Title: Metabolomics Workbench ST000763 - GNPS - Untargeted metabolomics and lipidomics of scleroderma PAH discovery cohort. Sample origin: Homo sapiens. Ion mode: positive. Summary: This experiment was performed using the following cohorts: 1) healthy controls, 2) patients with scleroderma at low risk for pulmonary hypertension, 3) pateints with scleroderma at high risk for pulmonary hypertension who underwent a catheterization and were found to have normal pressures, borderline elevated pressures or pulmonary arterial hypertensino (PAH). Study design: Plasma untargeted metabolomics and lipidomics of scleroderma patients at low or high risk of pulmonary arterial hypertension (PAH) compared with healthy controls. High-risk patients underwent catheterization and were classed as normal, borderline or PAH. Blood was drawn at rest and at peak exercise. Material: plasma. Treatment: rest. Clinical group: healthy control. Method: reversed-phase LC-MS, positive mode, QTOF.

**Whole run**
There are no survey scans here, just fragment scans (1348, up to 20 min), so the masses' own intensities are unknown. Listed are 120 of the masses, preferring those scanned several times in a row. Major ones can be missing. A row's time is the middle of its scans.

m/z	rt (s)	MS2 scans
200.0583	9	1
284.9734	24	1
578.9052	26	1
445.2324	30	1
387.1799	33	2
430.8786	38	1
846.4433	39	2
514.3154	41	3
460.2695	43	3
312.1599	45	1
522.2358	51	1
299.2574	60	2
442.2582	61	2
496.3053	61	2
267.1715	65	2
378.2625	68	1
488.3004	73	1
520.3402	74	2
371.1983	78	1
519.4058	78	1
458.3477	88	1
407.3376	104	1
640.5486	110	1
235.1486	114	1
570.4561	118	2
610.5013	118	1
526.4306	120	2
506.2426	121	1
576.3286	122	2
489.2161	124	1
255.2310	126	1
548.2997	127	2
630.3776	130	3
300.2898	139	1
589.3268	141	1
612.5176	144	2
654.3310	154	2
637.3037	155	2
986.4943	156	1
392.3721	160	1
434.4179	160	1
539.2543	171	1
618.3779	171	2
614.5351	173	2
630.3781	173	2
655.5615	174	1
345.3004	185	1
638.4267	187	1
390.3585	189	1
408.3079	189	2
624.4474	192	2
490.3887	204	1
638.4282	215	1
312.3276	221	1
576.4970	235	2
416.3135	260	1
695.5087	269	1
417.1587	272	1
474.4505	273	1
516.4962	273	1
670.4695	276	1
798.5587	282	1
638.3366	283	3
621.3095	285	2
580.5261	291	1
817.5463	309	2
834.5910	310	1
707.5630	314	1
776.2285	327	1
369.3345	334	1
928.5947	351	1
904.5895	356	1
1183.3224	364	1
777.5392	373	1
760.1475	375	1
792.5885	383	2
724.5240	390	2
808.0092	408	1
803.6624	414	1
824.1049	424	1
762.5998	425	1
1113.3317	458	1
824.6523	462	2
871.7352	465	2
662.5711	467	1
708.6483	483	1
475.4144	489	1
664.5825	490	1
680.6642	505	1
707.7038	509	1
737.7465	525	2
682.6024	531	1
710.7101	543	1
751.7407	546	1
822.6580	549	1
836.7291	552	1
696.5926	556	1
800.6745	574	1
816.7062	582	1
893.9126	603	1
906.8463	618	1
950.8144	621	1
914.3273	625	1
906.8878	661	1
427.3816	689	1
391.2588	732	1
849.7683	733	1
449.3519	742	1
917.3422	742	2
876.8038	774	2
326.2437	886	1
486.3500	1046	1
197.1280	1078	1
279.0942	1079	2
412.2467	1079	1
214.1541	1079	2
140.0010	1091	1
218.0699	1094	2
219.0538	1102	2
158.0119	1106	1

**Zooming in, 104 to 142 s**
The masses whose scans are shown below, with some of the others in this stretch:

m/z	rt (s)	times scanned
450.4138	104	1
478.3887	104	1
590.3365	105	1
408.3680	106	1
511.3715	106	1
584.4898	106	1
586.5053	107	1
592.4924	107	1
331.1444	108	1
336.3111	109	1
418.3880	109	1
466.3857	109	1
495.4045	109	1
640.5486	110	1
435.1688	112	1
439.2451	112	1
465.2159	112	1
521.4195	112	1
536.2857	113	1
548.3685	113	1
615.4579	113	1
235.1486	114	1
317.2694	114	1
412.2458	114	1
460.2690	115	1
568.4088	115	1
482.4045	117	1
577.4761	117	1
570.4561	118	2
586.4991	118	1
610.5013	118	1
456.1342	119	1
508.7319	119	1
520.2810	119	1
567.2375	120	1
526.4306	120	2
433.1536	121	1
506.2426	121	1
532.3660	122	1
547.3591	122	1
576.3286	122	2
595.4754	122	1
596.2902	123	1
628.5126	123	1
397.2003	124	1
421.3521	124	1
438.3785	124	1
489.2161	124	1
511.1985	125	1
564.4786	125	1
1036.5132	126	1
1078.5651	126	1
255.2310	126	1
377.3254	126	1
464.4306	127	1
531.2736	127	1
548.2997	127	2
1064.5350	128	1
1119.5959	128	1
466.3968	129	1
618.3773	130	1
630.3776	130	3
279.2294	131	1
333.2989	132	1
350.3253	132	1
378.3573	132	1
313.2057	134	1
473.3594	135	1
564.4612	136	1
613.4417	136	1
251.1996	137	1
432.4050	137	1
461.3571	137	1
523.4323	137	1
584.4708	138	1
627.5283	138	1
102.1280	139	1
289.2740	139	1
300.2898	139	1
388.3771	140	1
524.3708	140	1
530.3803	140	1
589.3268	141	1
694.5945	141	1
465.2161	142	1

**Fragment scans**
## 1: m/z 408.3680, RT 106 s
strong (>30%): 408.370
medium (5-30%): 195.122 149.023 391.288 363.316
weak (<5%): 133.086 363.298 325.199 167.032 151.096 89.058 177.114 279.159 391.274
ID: The ion is C22H50NO5+. This scan alone may not settle the call.

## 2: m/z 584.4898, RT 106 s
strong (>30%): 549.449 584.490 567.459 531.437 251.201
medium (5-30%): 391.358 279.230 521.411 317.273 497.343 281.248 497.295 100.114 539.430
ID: C34H66NO6+; most likely C34H62O6 as [M+NH4]+. No structure assigned.
Chance of each structure for C34H62O6 [M+NH4]+:
murisolinone, CCCCCCCCCCCC(O)C1CCC(C(O)CCCCCCCCCCC2CC(CC(C)=O)C(=O)O2)O1 0.43
other 0.57
Peak formulas, by exact mass:
251.201 C16H27O2+
281.248 C18H33O2+
317.273 C21H35NO+•
391.358 C26H47O2+
539.430 C32H59O6+ (C2H7N lost)
549.449 C34H61O5+ (H2O + NH3 lost)
567.459 C34H63O6+ (NH3 lost)
584.490 C34H66NO6+ precursor

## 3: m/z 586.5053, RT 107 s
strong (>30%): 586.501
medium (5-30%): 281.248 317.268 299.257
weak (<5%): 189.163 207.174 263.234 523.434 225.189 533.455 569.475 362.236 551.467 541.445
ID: Ranked ion formulas (unconfirmed): C34H68NO6+, score 0.52. Top candidate: [M+NH4]+ of C34H64O6. Assuming C34H68NO6+: peaks explained: 569.475 C34H65O6+, 551.467 C34H63O5+, 541.445 C32H61O6+, 533.455 C34H61O4+, 523.434 C32H59O5+, 317.268 C18H37O4+, 299.257 C18H35O3+, 281.248 C18H33O2+, 207.174 C14H23O+, 189.163 C14H21+. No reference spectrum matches.

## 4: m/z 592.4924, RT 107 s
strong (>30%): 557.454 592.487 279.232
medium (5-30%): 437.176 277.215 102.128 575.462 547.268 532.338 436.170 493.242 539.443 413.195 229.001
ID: Tentative composition C36H66NO5+. This scan alone may not settle the call.
Peak formulas, by exact mass:
102.128 C6H16N+
277.215 C18H29O2+
279.232 C18H31O2+
539.443 C36H59O3+ (2 H2O + NH3 lost)
557.454 C36H61O4+ (H2O + NH3 lost)

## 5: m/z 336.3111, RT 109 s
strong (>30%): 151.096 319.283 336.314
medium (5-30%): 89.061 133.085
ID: [M+NH4]+ of C18H38O4; probably Triethylene Glycol Monododecyl Ether, CCCCCCCCCCCCOCCOCCOCCO or a near isomer. Likely class: Organooxygen compounds.
Peak formulas, by exact mass:
151.096 C6H15O4+
336.314 C18H42NO4+ precursor

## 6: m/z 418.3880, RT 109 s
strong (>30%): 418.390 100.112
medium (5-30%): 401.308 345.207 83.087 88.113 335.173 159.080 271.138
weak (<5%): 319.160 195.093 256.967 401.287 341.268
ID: Small ions: 100.112 C6H14N+, 88.113 C5H14N+. No formula scored well. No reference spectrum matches.

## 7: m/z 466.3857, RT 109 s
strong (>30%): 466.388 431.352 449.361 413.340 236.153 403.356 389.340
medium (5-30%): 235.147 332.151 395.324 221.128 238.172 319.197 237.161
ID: Tentative composition C28H52NO4+.
Chance of each structure for C28H48O4 [M+NH4]+:
CC(C)CCCC(C)C1CCC2C(CC(=O)O)C(C3(C)CCC(O)CC3=O)CCC2(C)C1 0.21
CC=CCC1C(CC)C=CC(CCCCCCCC(=O)O)C1CCCCCCCC(=O)O 0.03
other 0.76
Peak formulas, by exact mass:
235.147 C18H19+
238.172 C18H22+•
389.340 C26H45O2+ (C2H7NO2 lost)
403.356 C27H47O2+ (CH5NO2 lost)
413.340 C28H45O2+ (2 H2O + NH3 lost)
431.352 C28H47O3+ (H2O + NH3 lost)
449.361 C28H49O4+ (NH3 lost)
466.388 C28H52NO4+ precursor

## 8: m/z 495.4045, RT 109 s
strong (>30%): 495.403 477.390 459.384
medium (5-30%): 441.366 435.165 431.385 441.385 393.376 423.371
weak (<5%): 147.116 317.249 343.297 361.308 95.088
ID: The ion is C30H55O5+. This scan alone may not settle the call.

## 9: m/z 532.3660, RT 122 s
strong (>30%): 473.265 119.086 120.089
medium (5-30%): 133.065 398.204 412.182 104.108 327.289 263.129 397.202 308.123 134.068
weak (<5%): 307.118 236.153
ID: Small ions: 119.086 C9H11+, 104.108 C5H14NO+. No formula scored well. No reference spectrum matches.

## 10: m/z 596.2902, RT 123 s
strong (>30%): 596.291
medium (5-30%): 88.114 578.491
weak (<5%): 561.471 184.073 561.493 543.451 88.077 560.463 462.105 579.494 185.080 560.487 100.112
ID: Small ions: 100.112 C6H14N+, 88.077 C4H10NO+. No formula scored well. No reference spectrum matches.

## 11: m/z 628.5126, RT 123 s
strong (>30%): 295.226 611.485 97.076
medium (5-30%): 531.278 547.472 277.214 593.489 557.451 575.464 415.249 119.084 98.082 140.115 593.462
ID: Tentative composition C36H70NO7+. This ion alone may not settle the call.
Peak formulas, by exact mass:
295.226 C18H31O3+
547.472 C35H63O4+
611.485 C36H67O7+ (NH3 lost)

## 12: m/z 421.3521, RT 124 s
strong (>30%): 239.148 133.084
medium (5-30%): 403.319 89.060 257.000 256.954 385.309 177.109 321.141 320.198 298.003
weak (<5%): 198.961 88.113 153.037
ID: Tentative composition C23H49O6+. Likely class: Organooxygen compounds.
Chance of each structure for C23H48O6 [M+H]+:
2-[2-[2-[2-(2-tridecoxyethoxy)ethoxy]ethoxy]ethoxy]ethanol, CCCCCCCCCCCCCOCCOCCOCCOCCOCCO 0.46
other 0.54
Peak formulas, by exact mass:
239.148 C10H23O6+

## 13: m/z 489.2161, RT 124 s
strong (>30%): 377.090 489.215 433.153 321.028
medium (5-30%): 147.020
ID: Tentative composition C23H39O7P2+. This ion alone may not settle the call.
Peak formulas, by exact mass:
147.020 C5H8O3P+
321.028 C11H15O7P2+
377.090 C15H23O7P2+
433.153 C19H31O7P2+ (C4H8 lost)
489.215 C23H39O7P2+ precursor

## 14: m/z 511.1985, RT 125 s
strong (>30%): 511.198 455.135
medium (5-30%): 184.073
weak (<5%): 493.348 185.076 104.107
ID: C23H38NaO7P2+; most likely C23H38O7P2 as [M+Na]+. No structure assigned. This ion alone may not settle the call.
Peak formulas, by exact mass:
455.135 C19H30NaO7P2+ (C4H8 lost)
511.198 C23H38NaO7P2+ precursor

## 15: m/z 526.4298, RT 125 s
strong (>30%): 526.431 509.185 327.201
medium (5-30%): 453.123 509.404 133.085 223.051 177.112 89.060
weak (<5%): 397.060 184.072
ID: C27H60NO8+; most likely C27H56O8 as [M+NH4]+. No structure assigned.

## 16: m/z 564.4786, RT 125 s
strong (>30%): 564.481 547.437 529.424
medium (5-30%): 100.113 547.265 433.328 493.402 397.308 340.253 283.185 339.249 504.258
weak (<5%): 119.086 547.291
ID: Small ions: 119.086 C9H11+, 100.113 C6H14N+. No formula scored well. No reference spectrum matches.

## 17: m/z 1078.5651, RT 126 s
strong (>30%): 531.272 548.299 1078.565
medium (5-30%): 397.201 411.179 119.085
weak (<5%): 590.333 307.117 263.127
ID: Tentative composition C66H80NO12+. This ion alone may not settle the call. Much of the strong signal is not assigned to this ion.

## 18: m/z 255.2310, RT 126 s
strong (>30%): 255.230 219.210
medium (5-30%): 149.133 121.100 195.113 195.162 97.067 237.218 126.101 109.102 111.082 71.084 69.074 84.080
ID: Mass differences fit 2 H2O to 219.210. Small ions: 109.102 C8H13+. No formula scored well. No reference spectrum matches.

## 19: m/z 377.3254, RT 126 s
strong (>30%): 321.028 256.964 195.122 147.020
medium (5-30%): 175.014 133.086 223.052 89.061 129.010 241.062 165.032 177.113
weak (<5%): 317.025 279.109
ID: Tentative composition C21H45O5+.

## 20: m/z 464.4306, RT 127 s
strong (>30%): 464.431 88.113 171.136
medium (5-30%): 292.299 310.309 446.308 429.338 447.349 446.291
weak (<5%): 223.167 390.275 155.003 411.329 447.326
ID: Small ions: 88.113 C5H14N+. No formula scored well. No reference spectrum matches.

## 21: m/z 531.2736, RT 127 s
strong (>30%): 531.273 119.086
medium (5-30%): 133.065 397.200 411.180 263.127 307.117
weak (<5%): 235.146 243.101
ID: Tentative composition C33H39O6+. This ion alone may not settle the call.
Peak formulas, by exact mass:
119.086 C9H11+
133.065 C9H9O+
243.101 C15H15O3+
263.127 C15H19O4+
307.117 C16H19O6+
397.200 C24H29O5+
411.180 C24H27O6+
531.273 C33H39O6+ precursor

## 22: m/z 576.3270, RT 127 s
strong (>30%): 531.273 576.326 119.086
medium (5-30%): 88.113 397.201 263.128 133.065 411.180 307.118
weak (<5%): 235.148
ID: Mass differences fit C2H7N to 531.273. Small ions: 119.086 C9H11+, 88.113 C5H14N+. Ranked ion formulas (unconfirmed): C28H51NO9P+, score 0.16; C30H46N3O8+, score 0.10. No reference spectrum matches.

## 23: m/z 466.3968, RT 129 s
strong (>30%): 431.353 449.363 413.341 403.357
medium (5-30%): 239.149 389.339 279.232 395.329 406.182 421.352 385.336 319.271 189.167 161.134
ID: Small ions: 161.134 C12H17+. No formula scored well. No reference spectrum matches.

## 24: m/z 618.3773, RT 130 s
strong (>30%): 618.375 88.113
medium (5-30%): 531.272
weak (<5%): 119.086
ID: Small ions: 88.113 C5H14N+. Ranked ion formulas (unconfirmed): C38H52NO6+, score 0.16. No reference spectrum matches.

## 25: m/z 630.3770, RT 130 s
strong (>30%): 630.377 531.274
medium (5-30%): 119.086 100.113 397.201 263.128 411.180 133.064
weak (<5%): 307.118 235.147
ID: Small ions: 119.086 C9H11+, 100.113 C6H14N+. Ranked ion formulas (unconfirmed): C32H57NO9P+, score 0.30; C39H52NO6+, score 0.13. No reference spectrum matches.

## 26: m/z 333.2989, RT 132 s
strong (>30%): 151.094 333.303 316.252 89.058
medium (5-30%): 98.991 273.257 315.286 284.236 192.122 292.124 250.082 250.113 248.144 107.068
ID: C19H41O4+; most likely C19H40O4 as [M+H]+. No structure assigned.

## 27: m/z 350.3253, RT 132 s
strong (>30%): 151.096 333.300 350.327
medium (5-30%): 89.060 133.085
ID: Appears at about the same time as scan 26, and the two masses fit one molecule, C19H40O4, as [M+H]+ there and [M+NH4]+ here. [M+NH4]+ of C19H40O4; a weak lead is 2-[2-(2-tridecoxyethoxy)ethoxy]ethanol, CCCCCCCCCCCCCOCCOCCOCCO or something close to it. Likely class: Organooxygen compounds.
Peak formulas, by exact mass:
151.096 C6H15O4+
333.300 C19H41O4+ (NH3 lost)
350.327 C19H44NO4+ precursor

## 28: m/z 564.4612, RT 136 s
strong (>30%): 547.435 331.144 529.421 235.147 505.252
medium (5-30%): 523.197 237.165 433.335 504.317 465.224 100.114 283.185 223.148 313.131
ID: Tentative composition C34H62NO5+. This scan alone may not settle the call.

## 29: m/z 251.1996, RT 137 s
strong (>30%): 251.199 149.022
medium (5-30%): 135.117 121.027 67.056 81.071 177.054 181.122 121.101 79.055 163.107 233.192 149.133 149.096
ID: Small ions: 149.133 C11H17+, 135.117 C10H15+, 121.101 C9H13+, 79.055 C6H7+. No formula scored well. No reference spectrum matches.

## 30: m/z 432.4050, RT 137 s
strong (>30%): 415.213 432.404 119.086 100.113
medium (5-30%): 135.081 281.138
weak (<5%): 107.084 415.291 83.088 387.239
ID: Small ions: 119.086 C9H11+, 100.113 C6H14N+. No formula scored well. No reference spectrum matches.

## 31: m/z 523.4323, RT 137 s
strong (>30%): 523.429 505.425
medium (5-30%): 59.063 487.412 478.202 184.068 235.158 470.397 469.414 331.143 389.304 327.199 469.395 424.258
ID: Mass differences fit H2O to 505.425, 2 H2O to 487.412. No formula scored well. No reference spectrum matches.

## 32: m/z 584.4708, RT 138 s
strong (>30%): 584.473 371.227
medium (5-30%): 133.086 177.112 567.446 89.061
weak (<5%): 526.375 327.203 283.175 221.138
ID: [M+NH4]+ of C30H62O9; a weak lead is CCCCCCCCCCCCCCOCCOCCOCCOCCOCCOCCOCCOCCO or something close to it. Likely class: Organooxygen compounds.
Chance of each structure for C30H62O9 [M+NH4]+:
CCCCCCCCCCCCCCOCCOCCOCCOCCOCCOCCOCCOCCO 0.39
CCCCCCCCCCCCC(C)OCCOCCOCCOCCOCCOCCOCCOCCO (in silico) 0.05
other 0.56
Peak formulas, by exact mass:
89.061 C4H9O2+
133.086 C6H13O3+
177.112 C8H17O4+
283.175 C12H27O7+
327.203 C14H31O8+
371.227 C16H35O9+
567.446 C30H63O9+ (NH3 lost)
584.473 C30H66NO9+ precursor

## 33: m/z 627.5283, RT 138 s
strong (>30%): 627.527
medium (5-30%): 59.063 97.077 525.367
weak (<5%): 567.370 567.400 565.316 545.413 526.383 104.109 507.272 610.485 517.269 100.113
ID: Tentative composition C36H71N2O6+. This ion alone may not settle the call.

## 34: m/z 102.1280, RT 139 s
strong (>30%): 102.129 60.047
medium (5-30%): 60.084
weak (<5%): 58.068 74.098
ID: Tentative composition C6H16N+.

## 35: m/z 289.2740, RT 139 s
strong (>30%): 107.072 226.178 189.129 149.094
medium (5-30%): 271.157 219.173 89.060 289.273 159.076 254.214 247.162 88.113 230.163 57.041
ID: Tentative composition C17H37O3+. This scan alone may not settle the call.

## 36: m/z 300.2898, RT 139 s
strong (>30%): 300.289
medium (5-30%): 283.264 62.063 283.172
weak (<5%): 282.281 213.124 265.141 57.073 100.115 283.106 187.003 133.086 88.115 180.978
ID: The ion is C18H38NO2+. This scan alone may not settle the call.

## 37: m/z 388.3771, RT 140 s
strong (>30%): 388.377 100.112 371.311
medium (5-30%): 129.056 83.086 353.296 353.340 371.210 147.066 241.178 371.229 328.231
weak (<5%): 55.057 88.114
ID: Tentative composition C23H50NO3+.
Peak formulas, by exact mass:
83.086 C6H11+
100.112 C6H14N+
353.340 C23H45O2+ (H2O + NH3 lost)
388.377 C23H50NO3+ precursor

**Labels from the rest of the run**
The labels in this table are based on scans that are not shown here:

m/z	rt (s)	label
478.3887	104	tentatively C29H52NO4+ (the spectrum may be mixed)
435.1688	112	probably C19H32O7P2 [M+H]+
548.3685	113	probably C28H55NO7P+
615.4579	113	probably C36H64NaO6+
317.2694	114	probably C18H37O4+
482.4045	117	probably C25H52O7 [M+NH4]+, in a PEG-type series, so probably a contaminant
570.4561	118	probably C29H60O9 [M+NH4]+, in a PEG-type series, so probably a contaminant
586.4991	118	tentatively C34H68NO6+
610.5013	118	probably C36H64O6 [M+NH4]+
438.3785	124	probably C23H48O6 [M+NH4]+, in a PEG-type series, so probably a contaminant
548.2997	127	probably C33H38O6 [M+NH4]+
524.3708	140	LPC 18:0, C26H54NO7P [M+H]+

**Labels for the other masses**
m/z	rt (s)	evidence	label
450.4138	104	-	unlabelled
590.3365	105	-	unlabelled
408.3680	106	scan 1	probably C22H50NO5+
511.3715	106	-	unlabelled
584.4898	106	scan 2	probably C34H62O6 [M+NH4]+
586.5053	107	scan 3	unlabelled
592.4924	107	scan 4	tentatively C36H66NO5+
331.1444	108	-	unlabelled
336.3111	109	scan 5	likely Triethylene Glycol Monododecyl Ether or an isomer, C18H38O4 [M+NH4]+, usually a lab contaminant
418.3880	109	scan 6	unlabelled
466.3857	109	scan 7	tentatively C28H52NO4+
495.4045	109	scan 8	probably C30H55O5+
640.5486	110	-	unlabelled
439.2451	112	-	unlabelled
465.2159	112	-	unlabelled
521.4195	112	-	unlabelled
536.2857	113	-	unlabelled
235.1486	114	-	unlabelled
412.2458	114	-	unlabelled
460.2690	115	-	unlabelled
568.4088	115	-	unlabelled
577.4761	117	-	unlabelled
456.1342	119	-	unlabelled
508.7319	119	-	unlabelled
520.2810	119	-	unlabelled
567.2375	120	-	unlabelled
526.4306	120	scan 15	probably C27H56O8 [M+NH4]+, in a PEG-type series, so probably a contaminant
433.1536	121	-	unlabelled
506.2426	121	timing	probably [M+NH4]+ of the molecule that gives 511.1985 (C23H38O7P2)
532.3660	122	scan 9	unlabelled
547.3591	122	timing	probably [M+K]+ of the molecule that gives 526.4306 (C27H56O8), in a PEG-type series, so probably a contaminant
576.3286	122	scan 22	unlabelled
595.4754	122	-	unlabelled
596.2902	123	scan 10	unlabelled
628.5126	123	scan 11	tentatively C36H70NO7+
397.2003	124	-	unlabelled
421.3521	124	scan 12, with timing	probably [M+H]+ of the molecule that gives 438.3785 (C23H48O6), in a PEG-type series, so probably a contaminant
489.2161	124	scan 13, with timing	probably [M+H]+ of the molecule that gives 511.1985 (C23H38O7P2)
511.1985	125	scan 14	probably C23H38O7P2 [M+Na]+
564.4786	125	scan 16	unlabelled
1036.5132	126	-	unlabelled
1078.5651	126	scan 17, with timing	probably [2M+NH4]+ of the molecule that gives 548.2997 (C33H38O6)
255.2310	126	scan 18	unlabelled
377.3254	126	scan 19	tentatively C21H45O5+
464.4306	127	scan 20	unlabelled
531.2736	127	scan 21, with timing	probably [M+H]+ of the molecule that gives 548.2997 (C33H38O6)
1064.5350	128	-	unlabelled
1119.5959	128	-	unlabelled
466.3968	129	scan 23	unlabelled
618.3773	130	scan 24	unlabelled
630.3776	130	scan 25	unlabelled
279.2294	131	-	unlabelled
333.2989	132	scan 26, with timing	probably [M+H]+ of the molecule that gives 350.3253 (tentatively 2-[2-(2-tridecoxyethoxy)ethoxy]ethanol or an isomer), usually a lab contaminant
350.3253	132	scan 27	tentatively 2-[2-(2-tridecoxyethoxy)ethoxy]ethanol or an isomer, C19H40O4 [M+NH4]+, usually a lab contaminant
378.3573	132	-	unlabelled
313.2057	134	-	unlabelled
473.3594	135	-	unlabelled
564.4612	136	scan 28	tentatively C34H62NO5+
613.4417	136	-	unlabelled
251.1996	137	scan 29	unlabelled
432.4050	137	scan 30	unlabelled
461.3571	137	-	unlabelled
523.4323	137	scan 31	unlabelled
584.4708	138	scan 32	tentatively CCCCCCCCCCCCCCOCCOCCOCCOCCOCCOCCOCCOCCO or an isomer, C30H62O9 [M+NH4]+, usually a lab contaminant
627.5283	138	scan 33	tentatively C36H71N2O6+
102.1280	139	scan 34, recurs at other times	tentatively C6H16N+ (perhaps background, or a peak's tail)
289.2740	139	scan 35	tentatively C17H37O3+
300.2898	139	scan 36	probably C18H38NO2+
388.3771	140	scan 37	tentatively C23H50NO3+
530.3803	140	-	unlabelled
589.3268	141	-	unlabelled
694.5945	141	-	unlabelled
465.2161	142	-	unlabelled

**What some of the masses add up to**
- At 120 s, 2 masses probably come from one molecule, C27H56O8, in a PEG-type series, so probably a contaminant: 526.4306 [M+NH4]+ and 547.3591 [M+K]+.
- At 124 s, 2 masses probably come from one molecule, C23H48O6, in a PEG-type series, so probably a contaminant: 438.3785 [M+NH4]+ and 421.3521 [M+H]+.
- At 125 s, 3 masses probably come from one molecule, C23H38O7P2: 511.1985 [M+Na]+, 489.2161 [M+H]+ and 506.2426 [M+NH4]+.
- At 127 s, 3 masses probably come from one molecule, C33H38O6: 548.2997 [M+NH4]+, 531.2736 [M+H]+ and 1078.5651 [2M+NH4]+.
- At 132 s, 2 masses probably come from one molecule, tentatively 2-[2-(2-tridecoxyethoxy)ethoxy]ethanol or an isomer (C19H40O4), usually a lab contaminant: 350.3253 [M+NH4]+ and 333.2989 [M+H]+.